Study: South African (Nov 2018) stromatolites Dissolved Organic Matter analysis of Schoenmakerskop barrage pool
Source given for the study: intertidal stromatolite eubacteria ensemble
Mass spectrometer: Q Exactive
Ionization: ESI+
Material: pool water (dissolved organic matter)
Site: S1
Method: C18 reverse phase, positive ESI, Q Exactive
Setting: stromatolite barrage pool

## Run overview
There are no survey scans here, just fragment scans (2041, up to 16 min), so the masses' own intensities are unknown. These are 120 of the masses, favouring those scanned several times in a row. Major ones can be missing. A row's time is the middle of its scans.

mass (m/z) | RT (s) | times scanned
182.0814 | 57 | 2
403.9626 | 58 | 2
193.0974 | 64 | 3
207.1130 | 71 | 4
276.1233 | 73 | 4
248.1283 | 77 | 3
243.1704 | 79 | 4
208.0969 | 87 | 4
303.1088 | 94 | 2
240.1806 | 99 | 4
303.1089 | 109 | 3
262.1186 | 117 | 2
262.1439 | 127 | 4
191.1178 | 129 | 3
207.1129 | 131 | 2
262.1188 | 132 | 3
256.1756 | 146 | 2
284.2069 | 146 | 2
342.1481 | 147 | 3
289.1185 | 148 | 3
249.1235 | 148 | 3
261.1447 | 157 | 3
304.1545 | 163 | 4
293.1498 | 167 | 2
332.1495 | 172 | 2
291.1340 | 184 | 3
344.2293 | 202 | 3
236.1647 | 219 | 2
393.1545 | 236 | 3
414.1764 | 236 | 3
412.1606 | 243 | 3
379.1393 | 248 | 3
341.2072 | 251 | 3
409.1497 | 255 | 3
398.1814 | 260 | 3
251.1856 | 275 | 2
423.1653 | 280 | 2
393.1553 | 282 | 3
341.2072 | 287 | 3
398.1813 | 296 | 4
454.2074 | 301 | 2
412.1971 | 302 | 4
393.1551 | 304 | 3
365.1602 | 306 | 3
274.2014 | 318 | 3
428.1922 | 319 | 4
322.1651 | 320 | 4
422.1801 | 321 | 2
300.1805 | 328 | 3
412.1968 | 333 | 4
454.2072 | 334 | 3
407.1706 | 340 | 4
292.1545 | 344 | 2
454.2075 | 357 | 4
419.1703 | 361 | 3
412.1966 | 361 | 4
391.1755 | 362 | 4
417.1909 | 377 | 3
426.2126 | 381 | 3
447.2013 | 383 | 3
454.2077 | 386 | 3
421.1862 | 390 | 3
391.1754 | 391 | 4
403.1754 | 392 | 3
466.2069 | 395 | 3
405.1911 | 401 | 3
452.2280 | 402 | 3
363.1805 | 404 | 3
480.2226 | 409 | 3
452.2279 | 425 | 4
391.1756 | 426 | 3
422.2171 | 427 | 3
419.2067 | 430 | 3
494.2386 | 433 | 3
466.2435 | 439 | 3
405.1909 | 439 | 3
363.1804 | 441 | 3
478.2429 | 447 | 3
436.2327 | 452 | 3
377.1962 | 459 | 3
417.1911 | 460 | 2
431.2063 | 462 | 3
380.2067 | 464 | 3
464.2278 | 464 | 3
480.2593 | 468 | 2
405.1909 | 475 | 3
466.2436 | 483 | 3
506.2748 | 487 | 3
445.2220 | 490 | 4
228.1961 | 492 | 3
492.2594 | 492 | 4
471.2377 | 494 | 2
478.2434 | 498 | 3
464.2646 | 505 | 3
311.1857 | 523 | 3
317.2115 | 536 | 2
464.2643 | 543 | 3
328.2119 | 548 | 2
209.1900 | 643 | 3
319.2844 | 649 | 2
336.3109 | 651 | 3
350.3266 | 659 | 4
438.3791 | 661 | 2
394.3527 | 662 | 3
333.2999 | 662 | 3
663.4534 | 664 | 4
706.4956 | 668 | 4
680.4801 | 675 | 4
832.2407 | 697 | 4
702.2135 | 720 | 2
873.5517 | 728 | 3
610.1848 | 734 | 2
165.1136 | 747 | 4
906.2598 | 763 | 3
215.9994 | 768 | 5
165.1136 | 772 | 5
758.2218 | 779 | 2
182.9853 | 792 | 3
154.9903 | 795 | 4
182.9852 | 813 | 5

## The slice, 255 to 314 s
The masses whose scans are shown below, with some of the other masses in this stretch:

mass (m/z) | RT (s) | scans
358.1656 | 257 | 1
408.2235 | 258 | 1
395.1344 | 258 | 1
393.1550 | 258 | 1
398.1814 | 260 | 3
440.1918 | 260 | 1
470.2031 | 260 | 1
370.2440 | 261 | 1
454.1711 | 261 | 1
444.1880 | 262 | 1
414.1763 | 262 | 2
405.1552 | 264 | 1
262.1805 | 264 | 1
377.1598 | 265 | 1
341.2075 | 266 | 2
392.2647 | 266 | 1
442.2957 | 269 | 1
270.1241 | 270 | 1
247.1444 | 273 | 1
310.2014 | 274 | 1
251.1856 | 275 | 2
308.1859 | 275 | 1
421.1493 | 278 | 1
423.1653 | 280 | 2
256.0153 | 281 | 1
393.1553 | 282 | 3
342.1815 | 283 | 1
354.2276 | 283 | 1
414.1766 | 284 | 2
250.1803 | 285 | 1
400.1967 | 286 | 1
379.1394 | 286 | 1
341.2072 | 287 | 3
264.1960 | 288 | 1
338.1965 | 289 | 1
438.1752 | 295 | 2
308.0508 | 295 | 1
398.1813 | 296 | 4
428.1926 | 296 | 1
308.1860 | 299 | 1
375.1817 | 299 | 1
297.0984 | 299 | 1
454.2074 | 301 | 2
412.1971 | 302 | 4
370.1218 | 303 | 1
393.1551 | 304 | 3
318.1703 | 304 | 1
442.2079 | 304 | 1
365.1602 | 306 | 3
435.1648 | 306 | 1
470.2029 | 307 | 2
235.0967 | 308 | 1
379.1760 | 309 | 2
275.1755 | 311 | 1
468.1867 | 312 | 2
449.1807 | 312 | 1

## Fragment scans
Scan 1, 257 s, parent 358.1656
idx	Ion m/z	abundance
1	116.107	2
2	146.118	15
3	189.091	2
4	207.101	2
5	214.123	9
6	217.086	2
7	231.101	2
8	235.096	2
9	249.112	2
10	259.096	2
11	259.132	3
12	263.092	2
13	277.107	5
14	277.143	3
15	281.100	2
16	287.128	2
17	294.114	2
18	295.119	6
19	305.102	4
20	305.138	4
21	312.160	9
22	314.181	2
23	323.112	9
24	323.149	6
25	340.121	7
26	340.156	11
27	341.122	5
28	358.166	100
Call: The ion is C20H24NO5+.

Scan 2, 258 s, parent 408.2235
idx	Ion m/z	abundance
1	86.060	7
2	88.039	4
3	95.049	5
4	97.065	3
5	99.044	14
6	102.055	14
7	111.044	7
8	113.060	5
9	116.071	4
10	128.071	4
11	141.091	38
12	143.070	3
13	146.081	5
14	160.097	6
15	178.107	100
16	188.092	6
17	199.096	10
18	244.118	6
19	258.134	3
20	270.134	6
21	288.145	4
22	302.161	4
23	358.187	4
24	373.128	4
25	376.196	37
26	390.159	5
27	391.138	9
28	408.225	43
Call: Tentative composition C18H34NO9+. Confidence 0.59.
Peaks:
- 86.060: C4H8NO+
- 88.039: C3H6NO2+
- 95.049: C6H7O+
- 99.044: C5H7O2+
- 102.055: C4H8NO2+
- 111.044: C6H7O2+
- 113.060: C6H9O2+
- 116.071: C5H10NO2+
- 128.071: C6H10NO2+
- 141.091: C8H13O2+
- 146.081: C6H12NO3+
- 160.097: C7H14NO3+
- 178.107: C7H16NO4+
- 188.092: C8H14NO4+
- 199.096: C10H15O4+
- 244.118: C11H18NO5+
- 358.187: C17H28NO7+
- 376.196: C17H30NO8+
- 408.225: C18H34NO9+ precursor

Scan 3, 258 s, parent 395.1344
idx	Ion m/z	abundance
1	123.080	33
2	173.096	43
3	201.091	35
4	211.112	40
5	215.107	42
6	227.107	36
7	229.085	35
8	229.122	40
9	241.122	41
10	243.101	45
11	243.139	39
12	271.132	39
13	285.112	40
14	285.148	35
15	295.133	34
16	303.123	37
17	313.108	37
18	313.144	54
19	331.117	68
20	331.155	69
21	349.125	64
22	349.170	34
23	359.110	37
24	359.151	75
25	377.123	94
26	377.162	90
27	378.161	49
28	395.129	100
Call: The ion is C19H23O9+. Confidence 1.00.
Peaks:
- 123.080: C8H11O+
- 173.096: C12H13O+
- 201.091: C13H13O2+
- 211.112: C15H15O+
- 215.107: C14H15O2+
- 227.107: C15H15O2+
- 229.085: C14H13O3+
- 229.122: C15H17O2+
- 241.122: C16H17O2+
- 243.101: C15H15O3+
- 243.139: C16H19O2+
- 285.112: C17H17O4+
- 303.123: C17H19O5+
- 313.108: C18H17O5+
- 331.117: C18H19O6+
- 377.123: C19H21O8+

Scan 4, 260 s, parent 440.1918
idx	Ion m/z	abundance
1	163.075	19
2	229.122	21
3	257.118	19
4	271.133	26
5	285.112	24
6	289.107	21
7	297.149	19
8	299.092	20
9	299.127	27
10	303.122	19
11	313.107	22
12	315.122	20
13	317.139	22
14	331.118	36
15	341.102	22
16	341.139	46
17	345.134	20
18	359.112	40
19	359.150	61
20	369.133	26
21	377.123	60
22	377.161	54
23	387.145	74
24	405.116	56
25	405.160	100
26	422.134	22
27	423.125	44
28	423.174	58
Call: C21H30NO9+; most likely C21H26O9 as [M+NH4]+. No structure assigned. Confidence 0.92.
Peaks:
- 163.075: C10H11O2+
- 229.122: C15H17O2+
- 257.118: C16H17O3+
- 271.133: C17H19O3+
- 289.107: C16H17O5+
- 297.149: C19H21O3+
- 299.127: C18H19O4+
- 313.107: C18H17O5+
- 315.122: C18H19O5+
- 317.139: C18H21O5+
- 331.118: C18H19O6+
- 341.102: C19H17O6+
- 341.139: C20H21O5+
- 359.112: C19H19O7+
- 359.150: C20H23O6+
- 369.133: C21H21O6+
- 377.123: C19H21O8+
- 387.145: C21H23O7+

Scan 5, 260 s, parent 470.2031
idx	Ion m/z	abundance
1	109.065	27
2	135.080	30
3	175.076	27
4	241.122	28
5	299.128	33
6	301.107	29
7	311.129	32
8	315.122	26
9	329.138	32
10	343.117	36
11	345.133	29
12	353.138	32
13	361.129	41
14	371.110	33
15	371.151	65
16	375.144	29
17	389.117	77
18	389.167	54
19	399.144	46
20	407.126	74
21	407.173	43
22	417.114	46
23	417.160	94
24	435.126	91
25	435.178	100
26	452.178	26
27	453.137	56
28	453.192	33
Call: The ion is C22H32NO10+.

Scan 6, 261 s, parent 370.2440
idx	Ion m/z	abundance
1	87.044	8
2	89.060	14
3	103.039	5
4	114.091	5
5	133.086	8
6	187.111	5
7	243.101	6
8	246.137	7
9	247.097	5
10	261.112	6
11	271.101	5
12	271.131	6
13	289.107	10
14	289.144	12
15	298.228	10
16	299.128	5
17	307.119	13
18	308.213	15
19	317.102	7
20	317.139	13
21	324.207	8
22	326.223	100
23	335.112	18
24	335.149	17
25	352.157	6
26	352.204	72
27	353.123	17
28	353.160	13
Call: Tentative composition C16H36NO8+. This ion alone may not settle the call. Much of the strong signal is not assigned to this ion.

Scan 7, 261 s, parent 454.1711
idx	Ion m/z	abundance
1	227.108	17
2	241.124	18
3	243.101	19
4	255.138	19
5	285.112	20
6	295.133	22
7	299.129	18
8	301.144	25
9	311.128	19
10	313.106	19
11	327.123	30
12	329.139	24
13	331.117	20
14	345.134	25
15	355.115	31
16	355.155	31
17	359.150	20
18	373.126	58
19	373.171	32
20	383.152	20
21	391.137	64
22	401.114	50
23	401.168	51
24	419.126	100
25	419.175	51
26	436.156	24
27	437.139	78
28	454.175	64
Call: No annotation.

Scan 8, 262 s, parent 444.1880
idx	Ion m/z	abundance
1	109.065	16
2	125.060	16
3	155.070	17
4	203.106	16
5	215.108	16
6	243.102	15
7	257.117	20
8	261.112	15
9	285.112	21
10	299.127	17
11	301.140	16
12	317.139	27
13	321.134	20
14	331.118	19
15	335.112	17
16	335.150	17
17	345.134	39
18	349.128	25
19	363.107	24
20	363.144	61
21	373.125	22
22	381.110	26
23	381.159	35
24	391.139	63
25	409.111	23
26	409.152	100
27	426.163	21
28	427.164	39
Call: Likely metal adduct ion. Confidence 0.53.

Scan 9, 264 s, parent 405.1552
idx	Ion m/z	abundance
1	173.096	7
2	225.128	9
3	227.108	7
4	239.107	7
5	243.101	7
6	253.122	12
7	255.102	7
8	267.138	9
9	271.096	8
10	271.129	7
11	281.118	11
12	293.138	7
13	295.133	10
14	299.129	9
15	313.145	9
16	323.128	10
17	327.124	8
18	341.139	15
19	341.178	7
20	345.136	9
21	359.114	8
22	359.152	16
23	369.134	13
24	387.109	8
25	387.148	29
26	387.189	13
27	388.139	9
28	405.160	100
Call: Neutral losses: 2 H2O to 369.134, C2H6O to 359.114, CH2O2 + H2O to 341.139.

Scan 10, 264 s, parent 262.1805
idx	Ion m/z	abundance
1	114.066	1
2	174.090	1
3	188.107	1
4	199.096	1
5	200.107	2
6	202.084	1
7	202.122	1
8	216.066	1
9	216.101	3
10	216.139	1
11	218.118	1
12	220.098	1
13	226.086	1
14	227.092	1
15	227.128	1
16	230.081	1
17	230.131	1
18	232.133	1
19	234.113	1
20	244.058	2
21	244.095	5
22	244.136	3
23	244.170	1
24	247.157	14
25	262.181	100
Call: Tentative composition C16H24NO2+. Confidence 0.79.
Peaks:
- 188.107: C12H14NO+
- 200.107: C13H14NO+
- 216.139: C14H18NO+
- 218.118: C13H16NO2+
- 244.170: C16H22NO+
- 247.157: C15H21NO2+•
- 262.181: C16H24NO2+ precursor

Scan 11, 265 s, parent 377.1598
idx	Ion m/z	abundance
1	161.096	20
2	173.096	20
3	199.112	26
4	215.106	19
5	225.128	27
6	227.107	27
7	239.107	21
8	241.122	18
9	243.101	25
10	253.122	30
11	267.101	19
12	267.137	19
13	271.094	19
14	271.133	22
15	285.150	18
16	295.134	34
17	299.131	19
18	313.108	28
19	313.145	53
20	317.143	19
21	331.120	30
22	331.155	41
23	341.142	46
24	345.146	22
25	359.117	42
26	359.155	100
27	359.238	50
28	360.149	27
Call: C20H25O7+; most likely C20H24O7 as [M+H]+. No structure assigned.

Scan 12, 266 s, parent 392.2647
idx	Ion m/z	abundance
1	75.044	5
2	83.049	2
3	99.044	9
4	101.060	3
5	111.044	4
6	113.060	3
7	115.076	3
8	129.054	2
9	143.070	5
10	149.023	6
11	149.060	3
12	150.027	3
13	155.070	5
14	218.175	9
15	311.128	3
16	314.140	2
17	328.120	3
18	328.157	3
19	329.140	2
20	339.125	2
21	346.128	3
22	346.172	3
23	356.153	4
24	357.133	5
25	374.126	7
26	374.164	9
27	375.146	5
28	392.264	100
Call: Fragments with one fitting formula: 155.070 C8H11O3+, 143.070 C7H11O3+, 129.054 C6H9O3+, 115.076 C6H11O2+, 113.060 C6H9O2+, 111.044 C6H7O2+, 101.060 C5H9O2+, 99.044 C5H7O2+, 83.049 C5H7O+, 75.044 C3H7O2+.

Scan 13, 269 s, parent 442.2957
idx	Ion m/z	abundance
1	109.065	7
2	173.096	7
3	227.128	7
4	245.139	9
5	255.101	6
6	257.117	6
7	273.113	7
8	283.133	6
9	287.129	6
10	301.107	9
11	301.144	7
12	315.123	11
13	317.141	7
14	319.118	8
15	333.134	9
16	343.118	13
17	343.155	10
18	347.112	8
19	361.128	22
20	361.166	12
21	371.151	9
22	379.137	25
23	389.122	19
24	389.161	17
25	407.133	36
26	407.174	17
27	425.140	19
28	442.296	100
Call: Fragments with one fitting formula: 109.065 C7H9O+.

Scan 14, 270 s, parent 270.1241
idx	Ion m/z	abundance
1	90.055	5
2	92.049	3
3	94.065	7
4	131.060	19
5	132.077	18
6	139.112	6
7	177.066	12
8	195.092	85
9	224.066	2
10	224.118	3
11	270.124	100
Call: Tentatively 2-(dianilinomethylideneamino)acetic acid, O=C(O)CN=C(Nc1ccccc1)Nc1ccccc1 (C15H15N3O2, [M+H]+). Confidence 0.66. Class: Benzene and substituted derivatives.
Peaks:
- 90.055: C3H8NO2+
- 94.065: C6H8N+
- 131.060: C8H7N2+
- 132.077: C4H10N3O2+
- 177.066: C9H9N2O2+
- 195.092: C13H11N2+
- 270.124: C15H16N3O2+ precursor
Ranked candidates for C15H15N3O2 [M+H]+:
- 2-(dianilinomethylideneamino)acetic acid, O=C(O)CN=C(Nc1ccccc1)Nc1ccccc1: 66%
- something else: 34%

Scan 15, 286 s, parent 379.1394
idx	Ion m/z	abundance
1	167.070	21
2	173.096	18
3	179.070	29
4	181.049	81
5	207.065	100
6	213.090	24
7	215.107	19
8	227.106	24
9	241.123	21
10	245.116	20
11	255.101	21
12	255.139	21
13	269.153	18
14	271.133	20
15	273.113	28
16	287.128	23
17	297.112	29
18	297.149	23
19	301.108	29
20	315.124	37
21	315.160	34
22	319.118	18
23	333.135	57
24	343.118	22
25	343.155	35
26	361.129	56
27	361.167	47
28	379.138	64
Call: The ion is C19H23O8+. Confidence 0.99.
Peaks:
- 167.070: C9H11O3+
- 173.096: C12H13O+
- 179.070: C10H11O3+
- 181.049: C9H9O4+
- 207.065: C11H11O4+
- 213.090: C14H13O2+
- 215.107: C14H15O2+
- 227.106: C15H15O2+
- 241.123: C16H17O2+
- 245.116: C15H17O3+
- 255.101: C16H15O3+
- 271.133: C17H19O3+
- 273.113: C16H17O4+
- 287.128: C17H19O4+
- 297.112: C18H17O4+
- 301.108: C17H17O5+
- 315.124: C18H19O5+
- 319.118: C17H19O6+
- 343.118: C19H19O6+
- 361.129: C19H21O7+
- 379.138: C19H23O8+ precursor

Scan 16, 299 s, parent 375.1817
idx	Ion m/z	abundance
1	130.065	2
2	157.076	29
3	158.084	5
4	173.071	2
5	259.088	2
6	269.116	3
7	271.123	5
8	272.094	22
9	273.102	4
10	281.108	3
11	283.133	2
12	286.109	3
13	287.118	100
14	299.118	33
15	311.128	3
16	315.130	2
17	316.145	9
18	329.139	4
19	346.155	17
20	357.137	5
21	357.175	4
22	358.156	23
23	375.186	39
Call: The ion is C22H23N4O2+. Confidence 0.95.
Peaks:
- 157.076: C10H9N2+
- 271.123: C19H15N2+
- 272.094: C18H12N2O+•
- 273.102: C18H13N2O+
- 287.118: C19H15N2O+
- 299.118: C20H15N2O+
- 316.145: C20H18N3O+
- 346.155: C21H20N3O2+
- 358.156: C22H20N3O2+
- 375.186: C22H23N4O2+ precursor

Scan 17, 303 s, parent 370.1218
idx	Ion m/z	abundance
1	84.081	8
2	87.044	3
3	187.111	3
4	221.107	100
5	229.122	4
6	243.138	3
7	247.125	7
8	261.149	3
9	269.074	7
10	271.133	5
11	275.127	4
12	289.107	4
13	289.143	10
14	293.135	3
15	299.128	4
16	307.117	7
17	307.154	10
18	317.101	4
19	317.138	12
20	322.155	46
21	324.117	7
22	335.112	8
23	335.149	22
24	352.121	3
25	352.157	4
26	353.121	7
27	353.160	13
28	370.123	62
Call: Tentative composition C19H20N3O3S+. Confidence 0.84.
Peaks:
- 84.081: C5H10N+
- 221.107: C15H13N2+
- 269.074: C15H13N2OS+
- 271.133: C17H19O3+
- 322.155: C19H20N3O2+
- 324.117: C18H18N3OS+
- 370.123: C19H20N3O3S+ precursor

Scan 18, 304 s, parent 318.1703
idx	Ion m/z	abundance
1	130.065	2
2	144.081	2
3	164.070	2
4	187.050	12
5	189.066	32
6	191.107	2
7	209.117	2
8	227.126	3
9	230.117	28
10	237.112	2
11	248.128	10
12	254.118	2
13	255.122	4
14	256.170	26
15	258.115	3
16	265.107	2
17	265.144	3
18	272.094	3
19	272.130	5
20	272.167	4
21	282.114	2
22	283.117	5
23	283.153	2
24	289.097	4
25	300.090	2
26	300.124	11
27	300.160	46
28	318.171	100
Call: The ion is C18H24NO4+. Confidence 0.96.
Peaks:
- 130.065: C9H8N+
- 164.070: C9H10NO2+
- 209.117: C12H17O3+
- 230.117: C14H16NO2+
- 237.112: C13H17O4+
- 248.128: C14H18NO3+
- 256.170: C17H22NO+
- 265.144: C15H21O4+
- 300.160: C18H22NO3+
- 318.171: C18H24NO4+ precursor

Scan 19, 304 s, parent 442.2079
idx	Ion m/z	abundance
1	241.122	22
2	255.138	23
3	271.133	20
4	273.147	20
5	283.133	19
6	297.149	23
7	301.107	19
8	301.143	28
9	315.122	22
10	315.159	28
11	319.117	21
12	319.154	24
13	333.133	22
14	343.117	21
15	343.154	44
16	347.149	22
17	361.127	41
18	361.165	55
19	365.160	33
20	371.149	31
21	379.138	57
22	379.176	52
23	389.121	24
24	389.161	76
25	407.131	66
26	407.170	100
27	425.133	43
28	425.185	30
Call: C21H32NO9+; most likely C21H28O9 as [M+NH4]+. No structure assigned. Confidence 0.96.
Peaks:
- 241.122: C16H17O2+
- 283.133: C18H19O3+
- 297.149: C19H21O3+
- 301.143: C18H21O4+
- 315.122: C18H19O5+
- 315.159: C19H23O4+
- 319.154: C18H23O5+
- 333.133: C18H21O6+
- 343.117: C19H19O6+
- 343.154: C20H23O5+
- 347.149: C19H23O6+
- 361.127: C19H21O7+
- 361.165: C20H25O6+
- 365.160: C19H25O7+
- 371.149: C21H23O6+
- 379.138: C19H23O8+
- 407.170: C21H27O8+

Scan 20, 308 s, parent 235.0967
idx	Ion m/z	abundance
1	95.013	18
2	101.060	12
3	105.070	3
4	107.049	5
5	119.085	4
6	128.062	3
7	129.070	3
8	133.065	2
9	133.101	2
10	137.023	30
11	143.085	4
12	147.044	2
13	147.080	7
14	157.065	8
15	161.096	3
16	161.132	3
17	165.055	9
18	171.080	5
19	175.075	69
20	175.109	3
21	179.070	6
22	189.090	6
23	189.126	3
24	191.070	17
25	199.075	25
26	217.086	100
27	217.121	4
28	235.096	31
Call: The ion is C13H15O4+. Confidence 1.00.
Peaks:
- 95.013: C5H3O2+
- 101.060: C5H9O2+
- 107.049: C7H7O+
- 119.085: C9H11+
- 137.023: C7H5O3+
- 147.080: C10H11O+
- 157.065: C11H9O+
- 165.055: C9H9O3+
- 171.080: C12H11O+
- 175.075: C11H11O2+
- 179.070: C10H11O3+
- 189.090: C12H13O2+
- 191.070: C11H11O3+
- 199.075: C13H11O2+
- 217.086: C13H13O3+
- 235.096: C13H15O4+ precursor

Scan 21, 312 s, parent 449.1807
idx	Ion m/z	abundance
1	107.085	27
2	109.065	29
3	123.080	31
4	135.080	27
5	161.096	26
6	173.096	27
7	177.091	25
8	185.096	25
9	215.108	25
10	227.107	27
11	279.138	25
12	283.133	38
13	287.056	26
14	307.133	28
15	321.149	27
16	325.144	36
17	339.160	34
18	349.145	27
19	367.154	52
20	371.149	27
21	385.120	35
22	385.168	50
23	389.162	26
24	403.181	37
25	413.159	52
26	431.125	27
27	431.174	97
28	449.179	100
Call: C23H29O9+; most likely C23H28O9 as [M+H]+. No structure assigned. Confidence 0.86.
Peaks:
- 107.085: C8H11+
- 109.065: C7H9O+
- 123.080: C8H11O+
- 135.080: C9H11O+
- 161.096: C11H13O+
- 173.096: C12H13O+
- 177.091: C11H13O2+
- 185.096: C13H13O+
- 227.107: C15H15O2+
- 279.138: C19H19O2+
- 283.133: C18H19O3+
- 287.056: C15H11O6+
- 307.133: C20H19O3+
- 321.149: C21H21O3+
- 325.144: C20H21O4+
- 367.154: C22H23O5+
- 371.149: C21H23O6+
- 413.159: C23H25O7+
- 449.179: C23H29O9+ precursor

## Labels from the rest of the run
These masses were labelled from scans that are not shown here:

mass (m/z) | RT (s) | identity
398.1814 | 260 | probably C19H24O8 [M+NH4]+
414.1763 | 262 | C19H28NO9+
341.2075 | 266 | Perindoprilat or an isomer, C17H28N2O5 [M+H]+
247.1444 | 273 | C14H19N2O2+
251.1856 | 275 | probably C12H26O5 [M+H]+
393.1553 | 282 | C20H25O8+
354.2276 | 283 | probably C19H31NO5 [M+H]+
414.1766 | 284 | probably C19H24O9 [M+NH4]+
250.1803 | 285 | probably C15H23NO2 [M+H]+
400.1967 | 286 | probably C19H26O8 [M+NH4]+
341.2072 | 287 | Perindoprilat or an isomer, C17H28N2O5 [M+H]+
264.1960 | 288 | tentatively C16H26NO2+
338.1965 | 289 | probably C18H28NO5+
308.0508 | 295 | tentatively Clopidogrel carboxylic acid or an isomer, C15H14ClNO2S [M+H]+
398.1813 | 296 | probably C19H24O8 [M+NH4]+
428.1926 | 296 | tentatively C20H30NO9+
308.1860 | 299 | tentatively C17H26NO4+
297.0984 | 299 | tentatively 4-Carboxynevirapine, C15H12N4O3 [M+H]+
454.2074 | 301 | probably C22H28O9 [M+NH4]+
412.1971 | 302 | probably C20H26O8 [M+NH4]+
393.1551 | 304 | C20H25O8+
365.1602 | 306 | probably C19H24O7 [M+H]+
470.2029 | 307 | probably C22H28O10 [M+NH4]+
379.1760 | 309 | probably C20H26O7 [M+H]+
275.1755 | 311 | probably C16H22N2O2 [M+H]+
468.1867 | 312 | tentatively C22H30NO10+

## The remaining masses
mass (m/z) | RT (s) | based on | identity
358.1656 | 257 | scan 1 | probably C20H24NO5+
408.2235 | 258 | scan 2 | tentatively C18H34NO9+
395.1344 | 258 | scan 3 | C19H23O9+
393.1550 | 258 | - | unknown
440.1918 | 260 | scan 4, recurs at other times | probably C21H26O9 [M+NH4]+ (perhaps background, or a peak's tail)
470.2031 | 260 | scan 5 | probably C22H32NO10+
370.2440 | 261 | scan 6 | tentatively C16H36NO8+ (the spectrum may be mixed)
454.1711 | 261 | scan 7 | unknown
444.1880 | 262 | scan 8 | probably a metal adduct ion
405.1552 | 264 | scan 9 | unknown
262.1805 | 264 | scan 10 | tentatively C16H24NO2+
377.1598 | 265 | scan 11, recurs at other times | probably C20H24O7 [M+H]+ (perhaps background, or a peak's tail)
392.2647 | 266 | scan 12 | unknown
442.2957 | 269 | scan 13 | unknown
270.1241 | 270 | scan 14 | tentatively 2-(dianilinomethylideneamino)acetic acid, C15H15N3O2 [M+H]+
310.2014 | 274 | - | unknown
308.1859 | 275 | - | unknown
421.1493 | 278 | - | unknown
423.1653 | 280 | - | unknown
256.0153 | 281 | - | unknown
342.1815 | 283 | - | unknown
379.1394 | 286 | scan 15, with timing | probably [M+H-H2O]+ of the molecule that gives 414.1766 (C19H24O9)
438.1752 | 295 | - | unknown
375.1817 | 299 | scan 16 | C22H23N4O2+
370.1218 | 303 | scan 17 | tentatively C19H20N3O3S+
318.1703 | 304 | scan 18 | C18H24NO4+
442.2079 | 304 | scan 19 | probably C21H28O9 [M+NH4]+
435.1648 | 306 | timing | probably [M+H-H2O]+ of the molecule that gives 470.2029 (C22H28O10)
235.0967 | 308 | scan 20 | C13H15O4+
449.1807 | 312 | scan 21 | probably C23H28O9 [M+H]+

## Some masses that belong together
- At 284 s, 2 masses probably come from one molecule, C19H24O9: 414.1766 [M+NH4]+ and 379.1394 [M+H-H2O]+.
- At 307 s, 2 masses probably come from one molecule, C22H28O10: 470.2029 [M+NH4]+ and 435.1648 [M+H-H2O]+.